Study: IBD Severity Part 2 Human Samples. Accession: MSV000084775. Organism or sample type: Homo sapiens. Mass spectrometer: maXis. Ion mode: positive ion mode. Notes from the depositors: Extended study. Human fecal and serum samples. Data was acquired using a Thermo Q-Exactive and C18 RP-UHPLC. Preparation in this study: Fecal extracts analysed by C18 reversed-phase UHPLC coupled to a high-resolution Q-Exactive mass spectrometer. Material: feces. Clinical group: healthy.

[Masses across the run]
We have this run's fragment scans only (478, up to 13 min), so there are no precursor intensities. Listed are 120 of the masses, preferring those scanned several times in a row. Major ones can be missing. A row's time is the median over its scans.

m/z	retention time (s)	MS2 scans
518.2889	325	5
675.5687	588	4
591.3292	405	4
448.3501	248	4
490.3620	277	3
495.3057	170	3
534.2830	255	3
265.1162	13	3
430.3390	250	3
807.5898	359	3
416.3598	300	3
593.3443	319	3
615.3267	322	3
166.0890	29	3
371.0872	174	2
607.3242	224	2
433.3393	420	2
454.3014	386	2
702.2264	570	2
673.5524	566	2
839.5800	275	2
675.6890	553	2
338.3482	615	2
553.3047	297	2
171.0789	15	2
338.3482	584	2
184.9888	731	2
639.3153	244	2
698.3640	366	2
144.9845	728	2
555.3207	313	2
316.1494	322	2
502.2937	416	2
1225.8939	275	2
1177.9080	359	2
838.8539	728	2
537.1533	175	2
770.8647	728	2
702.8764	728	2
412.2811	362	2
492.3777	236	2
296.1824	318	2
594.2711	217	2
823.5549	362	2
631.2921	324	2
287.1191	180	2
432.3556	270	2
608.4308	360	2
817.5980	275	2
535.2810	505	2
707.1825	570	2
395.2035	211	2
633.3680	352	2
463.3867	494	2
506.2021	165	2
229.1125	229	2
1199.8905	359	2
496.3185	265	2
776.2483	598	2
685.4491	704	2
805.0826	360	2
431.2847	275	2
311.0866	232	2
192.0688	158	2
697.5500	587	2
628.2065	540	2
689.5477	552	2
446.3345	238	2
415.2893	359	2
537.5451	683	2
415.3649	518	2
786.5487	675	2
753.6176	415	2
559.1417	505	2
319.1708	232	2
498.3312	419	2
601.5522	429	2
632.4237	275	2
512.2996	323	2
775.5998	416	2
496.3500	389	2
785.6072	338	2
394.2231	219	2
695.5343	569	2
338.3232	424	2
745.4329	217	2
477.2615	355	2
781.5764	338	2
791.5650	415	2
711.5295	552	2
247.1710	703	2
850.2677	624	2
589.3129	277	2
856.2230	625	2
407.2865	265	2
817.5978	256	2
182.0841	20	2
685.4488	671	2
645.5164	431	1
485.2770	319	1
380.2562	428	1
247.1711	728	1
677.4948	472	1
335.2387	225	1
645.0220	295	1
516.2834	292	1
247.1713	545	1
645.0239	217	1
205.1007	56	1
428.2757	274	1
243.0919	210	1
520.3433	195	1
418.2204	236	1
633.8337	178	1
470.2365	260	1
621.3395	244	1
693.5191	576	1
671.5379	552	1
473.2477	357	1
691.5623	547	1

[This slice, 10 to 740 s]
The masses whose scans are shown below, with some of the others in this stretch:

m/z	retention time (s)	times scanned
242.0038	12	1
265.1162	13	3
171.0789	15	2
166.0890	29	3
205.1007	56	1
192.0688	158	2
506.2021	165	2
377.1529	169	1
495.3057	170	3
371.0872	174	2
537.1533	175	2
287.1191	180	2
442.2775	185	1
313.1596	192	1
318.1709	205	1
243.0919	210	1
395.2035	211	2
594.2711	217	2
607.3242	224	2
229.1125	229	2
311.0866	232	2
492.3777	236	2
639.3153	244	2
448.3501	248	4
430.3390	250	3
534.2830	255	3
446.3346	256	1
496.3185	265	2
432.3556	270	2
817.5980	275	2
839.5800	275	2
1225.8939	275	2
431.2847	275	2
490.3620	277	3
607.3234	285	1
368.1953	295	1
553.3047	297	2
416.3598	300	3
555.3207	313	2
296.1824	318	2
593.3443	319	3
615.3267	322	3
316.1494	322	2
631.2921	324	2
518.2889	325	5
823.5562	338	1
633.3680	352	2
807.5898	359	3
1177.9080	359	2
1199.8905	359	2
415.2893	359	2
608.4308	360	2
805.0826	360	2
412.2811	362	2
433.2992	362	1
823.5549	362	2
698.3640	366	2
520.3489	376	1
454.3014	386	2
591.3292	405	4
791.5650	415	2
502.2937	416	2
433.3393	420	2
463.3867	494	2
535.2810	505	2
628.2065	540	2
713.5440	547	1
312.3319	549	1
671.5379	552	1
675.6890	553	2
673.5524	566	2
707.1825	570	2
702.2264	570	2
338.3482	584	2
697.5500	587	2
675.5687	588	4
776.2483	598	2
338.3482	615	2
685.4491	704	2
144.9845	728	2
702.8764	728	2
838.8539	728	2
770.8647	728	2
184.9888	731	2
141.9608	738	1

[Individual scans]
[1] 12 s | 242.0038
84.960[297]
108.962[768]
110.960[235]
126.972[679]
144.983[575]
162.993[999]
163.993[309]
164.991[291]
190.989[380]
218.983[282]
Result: Likely inorganic or metal-containing ion. (p = 0.80)

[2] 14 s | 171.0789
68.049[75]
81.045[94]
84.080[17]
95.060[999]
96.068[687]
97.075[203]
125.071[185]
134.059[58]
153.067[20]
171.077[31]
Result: Tentatively 1-methyl-5-imidazolelactic acid, Cn1cncc1CC(O)C(=O)O (C7H10N2O3, [M+H]+). (p = 0.63).
Peak formulas, by exact mass:
  m/z 68.049 C4H6N+
  m/z 81.045 C4H5N2+ loss of C3H6O3
  m/z 95.060 C5H7N2+ loss of C2H4O3
  m/z 97.075 C5H9N2+ loss of C2H2O3
  m/z 125.071 C6H9N2O+ loss of CH2O2
  m/z 171.077 C7H11N2O3+ precursor
Candidates for C7H10N2O3 [M+H]+, with the chance of each:
  1-methyl-5-imidazolelactic acid, Cn1cncc1CC(O)C(=O)O: 63%
  2-hydroxy-3-(1-methylimidazol-4-yl)propanoic acid, Cn1cnc(CC(O)C(=O)O)c1: 7%
  something else: 30%

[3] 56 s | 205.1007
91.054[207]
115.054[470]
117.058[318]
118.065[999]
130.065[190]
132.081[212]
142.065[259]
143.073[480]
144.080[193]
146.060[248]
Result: Ion C11H13N2O2+, likely [M+H]+ of C11H12N2O2; structure open. (p = 0.86). Likely class: Indoles and derivatives.
Peak formulas, by exact mass:
  m/z 91.054 C7H7+
  m/z 115.054 C9H7+ loss of C2H6N2O2
  m/z 118.065 C8H8N+ loss of C3H5NO2
  m/z 130.065 C9H8N+ loss of C2H5NO2
  m/z 132.081 C9H10N+ loss of C2H3NO2
  m/z 142.065 C10H8N+ loss of CH5NO2
  m/z 144.080 C10H10N+ loss of CH3NO2
  m/z 146.060 C9H8NO+ loss of C2H5NO
Candidates for C11H12N2O2 [M+H]+, with the chance of each:
  Tryptophan, NC(Cc1c[nH]c2ccccc12)C(=O)O: 16%
  something else: 84%

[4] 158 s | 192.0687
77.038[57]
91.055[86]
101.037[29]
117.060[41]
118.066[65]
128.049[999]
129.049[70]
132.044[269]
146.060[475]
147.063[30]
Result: Reads as calcium adduct ion (CaC7H12N4+). (p = 0.59)

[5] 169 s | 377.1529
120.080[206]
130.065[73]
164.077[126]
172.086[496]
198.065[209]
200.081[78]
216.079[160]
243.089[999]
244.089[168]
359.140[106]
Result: Tentatively Riboflavin, Cc1cc2nc3c(=O)[nH]c(=O)nc-3n(CC(O)C(O)C(O)CO)c2cc1C (C17H20N4O6, [M+H]+). (p = 0.63).
Peak formulas, by exact mass:
  m/z 120.080 C8H10N+
  m/z 130.065 C9H8N+
  m/z 172.086 C10H10N3+
  m/z 198.065 C11H8N3O+
  m/z 200.081 C11H10N3O+
  m/z 216.079 C16H10N+
  m/z 243.089 C12H11N4O2+
Candidates for C17H20N4O6 [M+H]+, with the chance of each:
  Riboflavin, Cc1cc2nc3c(=O)[nH]c(=O)nc-3n(CC(O)C(O)C(O)CO)c2cc1C: 63%
  something else: 37%

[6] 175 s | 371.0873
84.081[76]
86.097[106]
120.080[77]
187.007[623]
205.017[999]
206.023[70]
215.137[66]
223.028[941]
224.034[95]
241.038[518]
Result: Likely metal adduct ion. (p = 0.55)

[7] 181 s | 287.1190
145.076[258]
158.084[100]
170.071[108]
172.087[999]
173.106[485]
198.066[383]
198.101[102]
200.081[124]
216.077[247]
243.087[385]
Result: Ion C14H15N4O3+, likely [M+H]+ of C14H14N4O3; structure open. (p = 0.76).
Peak formulas, by exact mass:
  m/z 145.076 C9H9N2+
  m/z 170.071 C10H8N3+
  m/z 172.087 C10H10N3+
  m/z 173.106 C11H13N2+
  m/z 198.101 C12H12N3+ loss of C2H3NO3
  m/z 200.081 C11H10N3O+ loss of C3H5NO2
  m/z 216.077 C11H10N3O2+ loss of C3H5NO
  m/z 243.087 C12H11N4O2+ loss of C2H4O
Candidates for C14H14N4O3 [M+H]+, with the chance of each:
  10-(2-hydroxyethyl)-7,8-dimethylbenzo[g]pteridine-2,4-dione, Cc1cc2nc3c(=O)[nH]c(=O)nc-3n(CCO)c2cc1C: 34%
  something else: 66%

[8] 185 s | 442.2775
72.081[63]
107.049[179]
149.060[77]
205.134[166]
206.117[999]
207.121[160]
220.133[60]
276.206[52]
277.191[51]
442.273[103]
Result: Ion C25H36N3O4+, likely [M+H]+ of C25H35N3O4; structure open. (p = 0.86). Likely class: Phenols.
Peak formulas, by exact mass:
  m/z 72.081 C4H10N+
  m/z 107.049 C7H7O+
  m/z 149.060 C9H9O2+
  m/z 205.134 C12H17N2O+
  m/z 206.117 C12H16NO2+
  m/z 220.133 C13H18NO2+
  m/z 276.206 C16H26N3O+
  m/z 442.273 C25H36N3O4+ precursor
Candidates for C25H35N3O4 [M+H]+, with the chance of each:
  NCCCCN(CCCNC(=O)CCc1ccc(O)cc1)C(=O)CCc1ccc(O)cc1 (in silico): 11%
  O=C(CCc1ccc(O)cc1)NCCCCNCCCNC(=O)CCc1ccc(O)cc1 (in silico): 5%
  something else: 84%

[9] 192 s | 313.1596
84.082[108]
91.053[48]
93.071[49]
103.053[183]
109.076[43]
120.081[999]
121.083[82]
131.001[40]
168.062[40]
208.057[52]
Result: Tentative composition C18H21N2O3+. This scan alone may not settle the call. (p = 0.58).
Peak formulas, by exact mass:
  m/z 84.082 C5H10N+
  m/z 91.053 C7H7+
  m/z 93.071 C7H9+
  m/z 103.053 C8H7+
  m/z 109.076 C6H9N2+
  m/z 120.081 C8H10N+
Candidates for C18H20N2O3 [M+H]+, with the chance of each:
  Phe-Phe, NC(Cc1ccccc1)C(=O)NC(Cc1ccccc1)C(=O)O: 48%
  something else: 52%

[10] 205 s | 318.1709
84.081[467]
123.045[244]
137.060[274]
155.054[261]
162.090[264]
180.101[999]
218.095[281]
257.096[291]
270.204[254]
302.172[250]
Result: Tentative composition C18H24NO4+. (p = 0.56).
Peak formulas, by exact mass:
  m/z 84.081 C5H10N+
  m/z 137.060 C8H9O2+
  m/z 162.090 C10H12NO+
  m/z 180.101 C10H14NO2+
  m/z 218.095 C16H12N+
Candidates for C18H23NO4 [M+H]+, with the chance of each:
  Pandamarilactonine A, CC1=CC(=CCCCN2CCCC2C2C=C(C)C(=O)O2)OC1=O: 13%
  something else: 87%

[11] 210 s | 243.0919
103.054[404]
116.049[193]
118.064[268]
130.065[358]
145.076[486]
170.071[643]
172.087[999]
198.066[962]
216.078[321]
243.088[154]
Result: Tentative composition C17H11N2+. Possibly formed in the source. Some main peaks are unassigned, so the spectrum may be mixed.

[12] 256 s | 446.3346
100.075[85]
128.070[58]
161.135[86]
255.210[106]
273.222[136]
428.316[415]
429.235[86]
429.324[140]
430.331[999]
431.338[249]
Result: Composition C27H44NO4+; not identified further.

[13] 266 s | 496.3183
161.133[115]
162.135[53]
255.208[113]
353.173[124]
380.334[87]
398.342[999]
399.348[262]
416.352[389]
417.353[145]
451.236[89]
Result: Tentative composition C27H47NO5P+. (p = 0.52).
Peak formulas, by exact mass:
  m/z 161.133 C12H17+
  m/z 255.208 C19H27+
  m/z 398.342 C27H44NO+ loss of H3PO4
  m/z 416.352 C27H46NO2+ loss of HPO3
Candidates for C27H46NO5P [M+H]+, with the chance of each:
  CC1CCC2(NC1)OC1CC3C4CCC5CC(OPOOO)CCC5(C)C4CCC3(C)C1C2C: 34%
  CCCCCCCCC=CCCCCCCCC(=O)NC(COP(=O)(O)O)Cc1ccccc1: 4%
  something else: 62%

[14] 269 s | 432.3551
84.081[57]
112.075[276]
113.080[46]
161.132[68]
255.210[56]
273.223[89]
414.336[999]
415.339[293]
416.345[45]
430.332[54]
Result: [M+H]+ of C27H45NO3; a weak lead is CC1CNC2C(C)C3C(CC4C5CCC6CC(O)CCC6(C)C5CCC43C)OC2(O)C1 or something close to it. (p = 0.51). Likely class: Steroids and steroid derivatives.
Peak formulas, by exact mass:
  m/z 84.081 C5H10N+
  m/z 112.075 C6H10NO+
  m/z 161.132 C12H17+
  m/z 255.210 C19H27+
  m/z 414.336 C27H44NO2+ loss of H2O
Candidates for C27H45NO3 [M+H]+, with the chance of each:
  CC1CNC2C(C)C3C(CC4C5CCC6CC(O)CCC6(C)C5CCC43C)OC2(O)C1: 35%
  CC1CNC2(CC1O)OC1CC3C4CCC5CC(O)CCC5(C)C4CCC3(C)C1C2C: 6%
  Peimine, CC1CCC2N(C1)CC1C3CC4C(CC(O)C5CC(O)CCC54C)C3CCC1C2(C)O: 3%
  something else: 56%

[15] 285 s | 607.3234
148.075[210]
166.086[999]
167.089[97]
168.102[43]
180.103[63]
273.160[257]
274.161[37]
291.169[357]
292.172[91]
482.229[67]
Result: Ion C33H43N4O7+, likely [M+H]+ of C33H42N4O7; structure open. (p = 0.72).
Peak formulas, by exact mass:
  m/z 148.075 C9H10NO+
  m/z 166.086 C9H12NO2+
  m/z 168.102 C9H14NO2+
  m/z 180.103 C10H14NO2+
  m/z 291.169 C16H23N2O3+

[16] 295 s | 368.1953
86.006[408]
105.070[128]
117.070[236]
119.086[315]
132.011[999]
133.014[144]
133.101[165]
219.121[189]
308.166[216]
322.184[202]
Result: Tentative composition C16H26N5O5+. This spectrum alone may not be enough to confirm it. (p = 0.63).
Peak formulas, by exact mass:
  m/z 105.070 C8H9+
  m/z 117.070 C9H9+
  m/z 119.086 C9H11+
  m/z 133.101 C10H13+
  m/z 322.184 C15H24N5O3+ loss of CH2O2
Candidates for C16H25N5O5 [M+H]+, with the chance of each:
  CC(NC(=O)C1CCCN1C=O)C(=O)NCC(=O)N1CCCC1C(N)=O (in silico): 11%
  something else: 89%

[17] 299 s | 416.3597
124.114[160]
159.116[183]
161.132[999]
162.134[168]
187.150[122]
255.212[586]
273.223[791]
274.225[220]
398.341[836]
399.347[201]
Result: Likely Tomatidine, CC1CCC2(NC1)OC1CC3C4CCC5CC(O)CCC5(C)C4CCC3(C)C1C2C (C27H45NO2, [M+H]+). (p = 0.89).
Peak formulas, by exact mass:
  m/z 159.116 C12H15+
  m/z 161.132 C12H17+
  m/z 255.212 C19H27+
  m/z 398.341 C27H44NO+ loss of H2O
Candidates for C27H45NO2 [M+H]+, with the chance of each:
  Tomatidine, CC1CCC2(NC1)OC1CC3C4CCC5CC(O)CCC5(C)C4CCC3(C)C1C2C: 89%
  something else: 11%

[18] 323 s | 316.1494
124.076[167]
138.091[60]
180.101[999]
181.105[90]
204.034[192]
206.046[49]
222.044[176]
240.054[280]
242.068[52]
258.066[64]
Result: Reads as calcium adduct ion (CaC13H26NO5+). (p = 0.51)

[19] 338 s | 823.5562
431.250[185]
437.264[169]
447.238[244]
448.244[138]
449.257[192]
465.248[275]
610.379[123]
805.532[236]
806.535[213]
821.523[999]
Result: Tentative composition C48H80KO8+. Another ion of the same compound would help confirm this. (p = 0.74).
Peak formulas, by exact mass:
  m/z 431.250 C24H40KO4+
  m/z 449.257 C31H38K+
  m/z 465.248 C25H37O8+
  m/z 805.532 C48H78KO7+ loss of H2O

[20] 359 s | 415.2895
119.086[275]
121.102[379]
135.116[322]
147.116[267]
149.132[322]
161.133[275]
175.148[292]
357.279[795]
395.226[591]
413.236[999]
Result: Tentative composition C26H39O4+. Possibly formed in the source. (p = 0.88).
Peak formulas, by exact mass:
  m/z 119.086 C9H11+
  m/z 121.102 C9H13+
  m/z 135.116 C10H15+
  m/z 147.116 C11H15+
  m/z 149.132 C11H17+
  m/z 161.133 C12H17+
  m/z 175.148 C13H19+
  m/z 357.279 C24H37O2+ loss of C2H2O2

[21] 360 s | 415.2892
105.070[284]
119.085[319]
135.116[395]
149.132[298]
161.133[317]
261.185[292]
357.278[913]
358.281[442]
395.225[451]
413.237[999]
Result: Tentative composition C26H39O4+. Possibly formed in the source. (p = 0.70).
Peak formulas, by exact mass:
  m/z 105.070 C8H9+
  m/z 119.085 C9H11+
  m/z 135.116 C10H15+
  m/z 149.132 C11H17+
  m/z 161.133 C12H17+
  m/z 261.185 C17H25O2+
  m/z 357.278 C24H37O2+ loss of C2H2O2

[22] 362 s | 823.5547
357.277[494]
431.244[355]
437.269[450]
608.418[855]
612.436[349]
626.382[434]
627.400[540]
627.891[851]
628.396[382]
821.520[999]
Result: Tentative composition C48H80KO8+. Another ion of the same compound would help confirm this.

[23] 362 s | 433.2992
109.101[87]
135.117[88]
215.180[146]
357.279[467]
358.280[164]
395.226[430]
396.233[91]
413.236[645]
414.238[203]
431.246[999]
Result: Tentative composition C26H41O5+. Some main peaks are unassigned, so the spectrum may be mixed.

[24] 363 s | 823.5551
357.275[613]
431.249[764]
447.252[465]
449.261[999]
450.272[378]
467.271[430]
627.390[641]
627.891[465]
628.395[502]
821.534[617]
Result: Tentative composition C48H80KO8+. Another ion of the same compound would help confirm this. (p = 0.74).
Peak formulas, by exact mass:
  m/z 357.275 C24H37O2+
  m/z 431.249 C24H40KO4+
  m/z 467.271 C24H44KO6+

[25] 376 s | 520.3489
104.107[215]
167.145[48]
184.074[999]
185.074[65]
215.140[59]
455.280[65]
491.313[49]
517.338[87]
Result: Ion C26H51NO7P+, likely [M+H]+ of C26H50NO7P; structure open. (p = 0.94).
Peak formulas, by exact mass:
  m/z 104.107 C5H14NO+
  m/z 215.140 C15H19O+
  m/z 491.313 C25H48O7P+ loss of CH3N

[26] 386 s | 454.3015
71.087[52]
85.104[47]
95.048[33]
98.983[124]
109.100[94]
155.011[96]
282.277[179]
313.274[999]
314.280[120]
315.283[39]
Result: Likely the lipid LPE 16:0 (C21H44NO7P, [M+H]+). (p = 0.82).
Peak formulas, by exact mass:
  m/z 71.087 C5H11+
  m/z 98.983 H4O4P+
  m/z 109.100 C8H13+
  m/z 282.277 C18H36NO+
  m/z 313.274 C19H37O3+

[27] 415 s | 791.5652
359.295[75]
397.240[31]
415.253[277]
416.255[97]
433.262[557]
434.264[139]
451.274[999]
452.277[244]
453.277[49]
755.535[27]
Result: Tentative composition C48H80KO6+. Another ion of the same compound would help confirm this.

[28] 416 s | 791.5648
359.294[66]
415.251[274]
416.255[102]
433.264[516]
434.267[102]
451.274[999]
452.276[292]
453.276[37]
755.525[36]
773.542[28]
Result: Tentative composition C48H80KO6+. Another ion of the same compound would help confirm this.

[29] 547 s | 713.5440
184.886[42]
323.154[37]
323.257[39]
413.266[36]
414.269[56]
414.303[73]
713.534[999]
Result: Tentative composition C42H74NaO7+. Another ion of the same compound would help confirm this.

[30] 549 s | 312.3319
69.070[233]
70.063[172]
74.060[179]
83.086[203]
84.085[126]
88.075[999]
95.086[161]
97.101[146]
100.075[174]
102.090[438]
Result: Ion C20H42NO+, likely [M+H]+ of C20H41NO; structure open. (p = 0.75).
Peak formulas, by exact mass:
  m/z 69.070 C5H9+
  m/z 70.063 C4H8N+
  m/z 74.060 C3H8NO+
  m/z 83.086 C6H11+
  m/z 88.075 C4H10NO+
  m/z 95.086 C7H11+
  m/z 97.101 C7H13+
  m/z 100.075 C5H10NO+
  m/z 102.090 C5H12NO+
Candidates for C20H41NO [M+H]+, with the chance of each:
  Icosanamide, CCCCCCCCCCCCCCCCCCCC(N)=O: 17%
  something else: 83%

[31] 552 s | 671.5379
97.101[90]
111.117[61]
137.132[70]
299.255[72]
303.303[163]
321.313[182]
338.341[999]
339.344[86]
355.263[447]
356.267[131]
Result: Tentative composition C39H76O6P+. Some main peaks are unassigned, so the spectrum may be mixed.

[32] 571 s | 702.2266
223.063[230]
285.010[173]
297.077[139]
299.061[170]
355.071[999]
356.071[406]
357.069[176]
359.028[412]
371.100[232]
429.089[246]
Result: Likely siloxane background ion. (p = 0.95)

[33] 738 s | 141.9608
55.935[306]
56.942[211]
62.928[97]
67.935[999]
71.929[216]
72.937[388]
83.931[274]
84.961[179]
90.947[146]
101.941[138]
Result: Likely inorganic or metal-containing ion. (p = 0.80)

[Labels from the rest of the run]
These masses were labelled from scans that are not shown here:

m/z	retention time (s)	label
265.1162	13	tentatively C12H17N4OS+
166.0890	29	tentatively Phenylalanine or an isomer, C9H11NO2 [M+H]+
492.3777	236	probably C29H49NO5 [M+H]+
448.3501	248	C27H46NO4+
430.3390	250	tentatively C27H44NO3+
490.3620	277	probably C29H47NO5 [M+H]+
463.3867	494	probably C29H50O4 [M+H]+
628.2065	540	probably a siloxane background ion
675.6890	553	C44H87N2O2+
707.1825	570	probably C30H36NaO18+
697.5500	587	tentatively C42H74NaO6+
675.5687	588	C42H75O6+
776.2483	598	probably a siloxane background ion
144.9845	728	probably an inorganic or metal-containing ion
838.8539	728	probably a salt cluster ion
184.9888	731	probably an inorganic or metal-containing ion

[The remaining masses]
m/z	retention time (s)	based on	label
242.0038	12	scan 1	probably an inorganic or metal-containing ion
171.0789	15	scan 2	tentatively 1-methyl-5-imidazolelactic acid, C7H10N2O3 [M+H]+
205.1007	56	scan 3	probably C11H12N2O2 [M+H]+
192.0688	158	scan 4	probably a calcium adduct ion
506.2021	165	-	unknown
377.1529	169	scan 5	tentatively Riboflavin, C17H20N4O6 [M+H]+
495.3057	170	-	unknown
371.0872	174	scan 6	probably a metal adduct ion
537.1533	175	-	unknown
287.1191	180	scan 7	probably C14H14N4O3 [M+H]+
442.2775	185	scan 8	probably C25H35N3O4 [M+H]+
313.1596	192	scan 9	tentatively C18H21N2O3+
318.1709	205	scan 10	tentatively C18H24NO4+, in a PEG-type series, so probably a contaminant
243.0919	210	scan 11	tentatively C17H11N2+ (the spectrum may be mixed)
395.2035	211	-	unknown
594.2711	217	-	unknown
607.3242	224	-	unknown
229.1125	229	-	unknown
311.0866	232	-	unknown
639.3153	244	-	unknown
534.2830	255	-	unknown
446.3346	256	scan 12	probably C27H44NO4+
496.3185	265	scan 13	tentatively C27H47NO5P+
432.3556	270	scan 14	tentatively CC1CNC2C(C)C3C(CC4C5CCC6CC(O)CCC6(C)C5CCC43C)OC2(O)C1 or an isomer, C27H45NO3 [M+H]+
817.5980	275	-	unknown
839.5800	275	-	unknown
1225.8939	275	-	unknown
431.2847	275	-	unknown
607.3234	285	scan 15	probably C33H42N4O7 [M+H]+
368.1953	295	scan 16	tentatively C16H26N5O5+
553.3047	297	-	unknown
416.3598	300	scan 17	likely Tomatidine, C27H45NO2 [M+H]+
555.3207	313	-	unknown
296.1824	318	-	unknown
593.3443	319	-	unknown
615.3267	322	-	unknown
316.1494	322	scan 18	probably a calcium adduct ion
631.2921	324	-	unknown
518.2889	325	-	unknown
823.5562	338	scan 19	tentatively C48H80KO8+
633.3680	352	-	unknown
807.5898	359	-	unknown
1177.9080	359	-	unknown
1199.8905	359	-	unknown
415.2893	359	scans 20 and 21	tentatively C26H39O4+
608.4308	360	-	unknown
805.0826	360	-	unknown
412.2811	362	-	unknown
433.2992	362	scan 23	tentatively C26H41O5+ (the spectrum may be mixed)
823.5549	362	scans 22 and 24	tentatively C48H80KO8+
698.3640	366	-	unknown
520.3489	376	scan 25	probably C26H50NO7P [M+H]+
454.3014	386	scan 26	likely LPE 16:0, C21H44NO7P [M+H]+
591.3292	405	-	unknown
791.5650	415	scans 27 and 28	tentatively C48H80KO6+
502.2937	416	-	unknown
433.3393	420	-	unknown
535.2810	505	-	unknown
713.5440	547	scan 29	tentatively C42H74NaO7+
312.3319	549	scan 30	probably C20H41NO [M+H]+
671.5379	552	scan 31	tentatively C39H76O6P+ (the spectrum may be mixed)
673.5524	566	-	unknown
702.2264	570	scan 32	probably a siloxane background ion
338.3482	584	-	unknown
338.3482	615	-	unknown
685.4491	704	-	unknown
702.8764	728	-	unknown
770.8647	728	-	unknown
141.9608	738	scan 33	probably an inorganic or metal-containing ion